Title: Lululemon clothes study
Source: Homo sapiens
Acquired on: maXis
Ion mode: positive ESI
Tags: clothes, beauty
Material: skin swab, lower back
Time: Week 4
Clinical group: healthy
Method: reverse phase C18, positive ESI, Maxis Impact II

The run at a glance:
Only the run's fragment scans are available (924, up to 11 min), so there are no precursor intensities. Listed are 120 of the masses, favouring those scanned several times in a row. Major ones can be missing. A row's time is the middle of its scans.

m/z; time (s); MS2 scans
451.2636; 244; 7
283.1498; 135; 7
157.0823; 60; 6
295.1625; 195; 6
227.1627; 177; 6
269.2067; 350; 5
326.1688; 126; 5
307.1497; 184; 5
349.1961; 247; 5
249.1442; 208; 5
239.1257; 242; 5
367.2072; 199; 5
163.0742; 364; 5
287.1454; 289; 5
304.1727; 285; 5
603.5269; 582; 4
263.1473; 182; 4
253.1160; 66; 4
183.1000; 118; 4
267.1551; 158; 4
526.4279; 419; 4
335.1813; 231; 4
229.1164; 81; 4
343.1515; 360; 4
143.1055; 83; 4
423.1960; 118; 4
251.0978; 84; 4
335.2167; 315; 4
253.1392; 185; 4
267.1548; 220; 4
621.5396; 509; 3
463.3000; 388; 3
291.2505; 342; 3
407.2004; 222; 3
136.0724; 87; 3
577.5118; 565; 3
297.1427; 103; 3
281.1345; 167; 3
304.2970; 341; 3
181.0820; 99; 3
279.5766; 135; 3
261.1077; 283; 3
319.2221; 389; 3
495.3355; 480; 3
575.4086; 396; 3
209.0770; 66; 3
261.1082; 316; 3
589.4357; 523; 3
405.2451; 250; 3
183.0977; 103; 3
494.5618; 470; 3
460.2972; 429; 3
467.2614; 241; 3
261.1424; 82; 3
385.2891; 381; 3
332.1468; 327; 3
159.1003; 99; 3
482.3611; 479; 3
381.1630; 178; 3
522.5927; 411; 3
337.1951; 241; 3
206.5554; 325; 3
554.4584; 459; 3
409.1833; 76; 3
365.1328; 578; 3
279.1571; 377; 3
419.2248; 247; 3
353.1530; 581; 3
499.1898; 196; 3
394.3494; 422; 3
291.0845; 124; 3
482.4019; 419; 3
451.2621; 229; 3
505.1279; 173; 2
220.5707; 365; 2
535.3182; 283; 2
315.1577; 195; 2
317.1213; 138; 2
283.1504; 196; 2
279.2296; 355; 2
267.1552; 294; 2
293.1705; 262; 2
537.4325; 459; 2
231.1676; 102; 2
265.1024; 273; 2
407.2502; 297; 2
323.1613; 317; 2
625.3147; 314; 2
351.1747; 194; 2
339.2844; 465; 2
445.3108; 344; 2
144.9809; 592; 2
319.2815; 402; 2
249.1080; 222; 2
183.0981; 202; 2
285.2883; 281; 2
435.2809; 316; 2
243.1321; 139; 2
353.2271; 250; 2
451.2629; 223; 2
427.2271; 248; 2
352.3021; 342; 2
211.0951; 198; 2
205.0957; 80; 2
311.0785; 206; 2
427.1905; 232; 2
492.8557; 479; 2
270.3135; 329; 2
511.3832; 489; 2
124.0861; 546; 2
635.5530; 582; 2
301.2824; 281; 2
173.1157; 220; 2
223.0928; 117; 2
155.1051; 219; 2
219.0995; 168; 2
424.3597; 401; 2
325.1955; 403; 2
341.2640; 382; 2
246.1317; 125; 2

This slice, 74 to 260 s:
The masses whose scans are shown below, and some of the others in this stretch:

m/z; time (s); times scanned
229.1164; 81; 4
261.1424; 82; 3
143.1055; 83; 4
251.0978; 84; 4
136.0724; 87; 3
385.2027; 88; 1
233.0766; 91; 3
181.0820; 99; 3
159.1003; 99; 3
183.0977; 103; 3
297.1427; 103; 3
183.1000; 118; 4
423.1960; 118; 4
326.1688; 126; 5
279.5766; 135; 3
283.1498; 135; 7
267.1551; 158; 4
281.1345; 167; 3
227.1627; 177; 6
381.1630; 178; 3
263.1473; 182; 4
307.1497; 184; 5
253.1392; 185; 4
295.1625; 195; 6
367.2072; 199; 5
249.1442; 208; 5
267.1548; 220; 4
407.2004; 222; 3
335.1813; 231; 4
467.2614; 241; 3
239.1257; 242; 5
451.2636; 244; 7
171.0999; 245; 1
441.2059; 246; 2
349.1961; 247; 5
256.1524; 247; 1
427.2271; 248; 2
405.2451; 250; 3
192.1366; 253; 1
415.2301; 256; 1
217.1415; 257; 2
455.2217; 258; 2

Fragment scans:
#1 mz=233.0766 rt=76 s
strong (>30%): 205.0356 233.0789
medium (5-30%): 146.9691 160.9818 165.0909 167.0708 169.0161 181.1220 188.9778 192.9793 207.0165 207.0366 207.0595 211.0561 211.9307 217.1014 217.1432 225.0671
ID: Best ion formula, uncertain: C11H14NaO4+. A better scan would help confirm this. Some main peaks are unassigned, so the spectrum may be mixed.

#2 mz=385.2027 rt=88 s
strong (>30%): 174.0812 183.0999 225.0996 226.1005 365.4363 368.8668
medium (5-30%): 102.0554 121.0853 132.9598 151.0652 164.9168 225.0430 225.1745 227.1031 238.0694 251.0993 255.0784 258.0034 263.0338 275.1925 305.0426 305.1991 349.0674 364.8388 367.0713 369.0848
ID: By mass alone: 121.0853 C5H13O3+, 102.0554 C4H8NO2+. Formula: undetermined. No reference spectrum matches.

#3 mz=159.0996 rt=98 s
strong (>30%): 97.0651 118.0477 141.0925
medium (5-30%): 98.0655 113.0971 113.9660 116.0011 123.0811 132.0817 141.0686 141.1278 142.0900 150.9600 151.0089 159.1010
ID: Composition C8H15O3+; not identified further. A better scan would help confirm this. Some main peaks are unassigned, so the spectrum may be mixed.

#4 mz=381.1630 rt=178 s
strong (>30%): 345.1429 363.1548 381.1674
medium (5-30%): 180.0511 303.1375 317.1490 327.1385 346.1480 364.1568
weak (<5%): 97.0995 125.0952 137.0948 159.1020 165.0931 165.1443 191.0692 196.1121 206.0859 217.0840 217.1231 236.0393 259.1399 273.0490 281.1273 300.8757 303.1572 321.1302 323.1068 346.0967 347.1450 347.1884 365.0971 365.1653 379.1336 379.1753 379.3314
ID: Precursor loses H2O to 363.1548, 2 H2O to 345.1429. Formula: undetermined. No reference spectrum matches.

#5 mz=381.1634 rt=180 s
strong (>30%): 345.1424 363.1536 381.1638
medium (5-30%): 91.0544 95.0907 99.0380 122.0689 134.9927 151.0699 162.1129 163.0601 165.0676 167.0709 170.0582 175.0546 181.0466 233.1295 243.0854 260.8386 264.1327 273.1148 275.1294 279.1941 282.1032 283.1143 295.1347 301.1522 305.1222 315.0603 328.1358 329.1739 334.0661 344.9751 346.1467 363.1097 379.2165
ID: Precursor loses H2O to 363.1536, 2 H2O to 345.1424. Formula: undetermined. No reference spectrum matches.

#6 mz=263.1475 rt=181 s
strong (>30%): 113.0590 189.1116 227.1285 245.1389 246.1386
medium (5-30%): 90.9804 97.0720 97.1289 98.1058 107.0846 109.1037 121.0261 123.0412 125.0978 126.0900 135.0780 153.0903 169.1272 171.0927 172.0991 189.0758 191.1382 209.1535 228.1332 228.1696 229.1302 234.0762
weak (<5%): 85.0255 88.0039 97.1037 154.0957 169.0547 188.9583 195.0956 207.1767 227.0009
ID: Likely formula C12H22O6 ([M+H]+, ion C12H23O6+). (p = 0.72).
Peaks: 107.0846 = C8H11+ | 113.0590 = C6H9O2+ | 125.0978 = C8H13O+ | 153.0903 = C9H13O2+ | 189.0758 = C8H13O5+ | 189.1116 = C9H17O4+ | 227.1285 = C12H19O4+ | 245.1389 = C12H21O5+

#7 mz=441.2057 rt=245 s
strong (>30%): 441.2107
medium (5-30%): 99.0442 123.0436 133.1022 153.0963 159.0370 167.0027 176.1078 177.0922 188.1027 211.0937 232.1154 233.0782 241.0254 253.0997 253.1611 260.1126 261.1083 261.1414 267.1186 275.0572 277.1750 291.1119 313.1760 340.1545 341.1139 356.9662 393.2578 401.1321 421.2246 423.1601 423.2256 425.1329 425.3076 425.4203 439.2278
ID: Best ion formula, uncertain: C20H34NaO9+. Another ion of the same compound would help confirm this.

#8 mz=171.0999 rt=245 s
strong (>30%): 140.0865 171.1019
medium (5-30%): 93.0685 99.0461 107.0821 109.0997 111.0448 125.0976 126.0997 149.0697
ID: Composition C9H15O3+; not identified further. A better scan would help confirm this.

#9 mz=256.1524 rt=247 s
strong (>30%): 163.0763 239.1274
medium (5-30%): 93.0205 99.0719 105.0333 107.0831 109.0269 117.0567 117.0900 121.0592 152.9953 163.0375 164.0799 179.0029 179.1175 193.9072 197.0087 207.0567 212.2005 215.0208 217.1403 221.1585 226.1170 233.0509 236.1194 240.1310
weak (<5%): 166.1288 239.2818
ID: Best ion formula, uncertain: C13H22NO4+. A better scan would help confirm this. (p = 0.80).
Peaks: 105.0333 = C7H5O+ | 109.0269 = C6H5O2+ | 117.0900 = C6H13O2+ | 163.0763 = C10H11O2+ | 239.1274 = C13H19O4+

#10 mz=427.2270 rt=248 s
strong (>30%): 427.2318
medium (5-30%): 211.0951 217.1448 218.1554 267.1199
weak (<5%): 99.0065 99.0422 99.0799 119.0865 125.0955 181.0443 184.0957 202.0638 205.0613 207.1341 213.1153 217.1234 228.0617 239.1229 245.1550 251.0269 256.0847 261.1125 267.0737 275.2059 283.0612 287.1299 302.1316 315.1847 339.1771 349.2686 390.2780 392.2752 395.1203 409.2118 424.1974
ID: Composition C20H36NaO8+; not identified further. Another ion of the same compound would help confirm this.

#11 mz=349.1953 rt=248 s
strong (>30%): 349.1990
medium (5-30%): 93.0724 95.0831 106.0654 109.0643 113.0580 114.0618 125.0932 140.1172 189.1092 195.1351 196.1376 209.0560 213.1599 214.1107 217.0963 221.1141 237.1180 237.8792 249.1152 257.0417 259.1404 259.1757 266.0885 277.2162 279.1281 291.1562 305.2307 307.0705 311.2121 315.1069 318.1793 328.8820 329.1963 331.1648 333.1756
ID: Best ion formula, uncertain: C18H30NaO5+. Another ion of the same compound would help confirm this. Some main peaks are unassigned, so the spectrum may be mixed.

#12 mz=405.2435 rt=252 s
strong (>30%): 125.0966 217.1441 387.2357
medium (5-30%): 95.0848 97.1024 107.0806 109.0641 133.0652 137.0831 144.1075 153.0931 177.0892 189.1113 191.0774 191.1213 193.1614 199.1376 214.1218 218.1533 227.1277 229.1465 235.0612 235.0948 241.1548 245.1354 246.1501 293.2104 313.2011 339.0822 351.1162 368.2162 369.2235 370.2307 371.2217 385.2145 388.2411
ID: Best ion formula, uncertain: C24H34FO4+. (p = 0.58).
Peaks: 95.0848 = C7H11+ | 97.1024 = C7H13+ | 109.0641 = C7H9O+ | 125.0966 = C8H13O+ | 153.0931 = C6H14FO3+ | 177.0892 = C11H13O2+ | 189.1113 = C9H17O4+ | 191.1213 = C13H16F+ | 193.1614 = C10H22FO2+ | 217.1441 = C11H21O4+ | 227.1277 = C12H19O4+ | 235.0948 = C13H15O4+ | 245.1354 = C16H18FO+ | 369.2235 = C24H30FO2+ | 371.2217 = C23H31O4+ | 387.2357 = C24H32FO3+
Structure candidates for C24H33FO4 [M+H]+, most likely first: Cc1cc(C2=C(C=CC(O)CC(O)CC(=O)O)C(C)(C)CC(C)(C)C2)ccc1F, p=0.21 | none of these, p=0.79

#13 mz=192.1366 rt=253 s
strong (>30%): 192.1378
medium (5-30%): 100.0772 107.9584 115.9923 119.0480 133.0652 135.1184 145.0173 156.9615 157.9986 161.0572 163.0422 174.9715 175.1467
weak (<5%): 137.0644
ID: Composition C12H18NO+; not identified further. A better scan would help confirm this.

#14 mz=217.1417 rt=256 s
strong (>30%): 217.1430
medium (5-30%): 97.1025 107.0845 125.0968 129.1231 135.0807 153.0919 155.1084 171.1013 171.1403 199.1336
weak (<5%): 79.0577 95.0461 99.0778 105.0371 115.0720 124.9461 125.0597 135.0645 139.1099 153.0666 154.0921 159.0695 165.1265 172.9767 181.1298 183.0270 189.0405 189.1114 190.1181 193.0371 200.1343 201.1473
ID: Best ion formula, uncertain: C11H21O4+. (p = 0.59).
Peaks: 97.1025 = C7H13+ | 107.0845 = C8H11+ | 125.0968 = C8H13O+ | 135.0645 = C5H11O4+ | 135.0807 = C9H11O+ | 153.0919 = C9H13O2+ | 155.1084 = C9H15O2+ | 171.1013 = C9H15O3+ | 189.1114 = C9H17O4+ | 199.1336 = C11H19O3+ | 217.1430 = precursor

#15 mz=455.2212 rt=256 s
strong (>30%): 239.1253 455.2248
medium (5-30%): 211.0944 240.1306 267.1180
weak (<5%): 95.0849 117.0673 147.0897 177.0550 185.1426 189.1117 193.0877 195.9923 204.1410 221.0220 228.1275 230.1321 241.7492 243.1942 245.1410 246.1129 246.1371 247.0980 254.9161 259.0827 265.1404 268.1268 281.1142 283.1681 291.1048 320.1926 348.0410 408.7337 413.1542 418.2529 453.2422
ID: Best ion formula, uncertain: C21H36NaO9+.
Peaks: 177.0550 = C10H9O3+ | 189.1117 = C9H17O4+ | 193.0877 = C11H13O3+ | 243.1942 = C14H27O3+ | 245.1410 = C12H21O5+ | 247.0980 = C14H15O4+ | 259.0827 = C11H15O7+ | 267.1180 = C12H20NaO5+ | 283.1681 = C19H23O2+ | 455.2248 = precursor

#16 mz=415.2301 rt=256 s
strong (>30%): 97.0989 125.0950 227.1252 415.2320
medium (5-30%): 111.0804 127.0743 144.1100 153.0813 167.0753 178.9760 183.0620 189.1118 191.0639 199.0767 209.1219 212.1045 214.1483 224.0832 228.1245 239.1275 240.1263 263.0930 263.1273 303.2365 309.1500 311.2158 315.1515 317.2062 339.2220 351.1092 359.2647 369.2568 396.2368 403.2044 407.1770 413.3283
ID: Best ion formula, uncertain: C21H35O8+. A better scan would help confirm this. Some main peaks are unassigned, so the spectrum may be mixed.

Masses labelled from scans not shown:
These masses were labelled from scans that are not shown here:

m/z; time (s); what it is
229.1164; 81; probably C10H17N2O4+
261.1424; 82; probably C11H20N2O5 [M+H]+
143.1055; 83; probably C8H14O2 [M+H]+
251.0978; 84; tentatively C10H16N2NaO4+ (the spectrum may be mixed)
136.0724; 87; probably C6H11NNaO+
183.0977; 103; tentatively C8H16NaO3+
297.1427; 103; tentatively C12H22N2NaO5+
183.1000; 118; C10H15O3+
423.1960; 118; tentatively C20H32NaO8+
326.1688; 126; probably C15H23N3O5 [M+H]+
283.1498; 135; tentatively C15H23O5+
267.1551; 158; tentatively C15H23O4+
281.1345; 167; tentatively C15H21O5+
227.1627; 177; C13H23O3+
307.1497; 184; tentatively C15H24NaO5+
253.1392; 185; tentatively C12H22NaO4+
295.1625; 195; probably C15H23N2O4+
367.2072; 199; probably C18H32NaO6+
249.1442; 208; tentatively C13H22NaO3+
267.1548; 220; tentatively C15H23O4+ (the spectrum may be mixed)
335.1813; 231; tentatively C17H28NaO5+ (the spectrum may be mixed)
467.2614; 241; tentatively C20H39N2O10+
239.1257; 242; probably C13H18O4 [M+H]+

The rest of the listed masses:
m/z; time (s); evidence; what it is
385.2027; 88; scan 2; no label
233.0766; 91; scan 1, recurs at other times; tentatively C11H14NaO4+ (the spectrum may be mixed) (perhaps background, or a peak's tail)
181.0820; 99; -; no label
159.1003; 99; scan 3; probably C8H15O3+ (the spectrum may be mixed)
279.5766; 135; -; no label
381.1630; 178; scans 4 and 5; no label
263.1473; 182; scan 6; probably C12H22O6 [M+H]+
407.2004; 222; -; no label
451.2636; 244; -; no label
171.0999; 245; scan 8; probably C9H15O3+
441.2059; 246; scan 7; tentatively C20H34NaO9+
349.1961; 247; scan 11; tentatively C18H30NaO5+ (the spectrum may be mixed)
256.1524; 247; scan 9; tentatively C13H22NO4+
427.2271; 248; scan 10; probably C20H36NaO8+
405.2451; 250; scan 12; tentatively C24H34FO4+
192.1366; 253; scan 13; probably C12H18NO+
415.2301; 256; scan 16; tentatively C21H35O8+ (the spectrum may be mixed)
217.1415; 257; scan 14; tentatively C11H21O4+
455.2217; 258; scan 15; tentatively C21H36NaO9+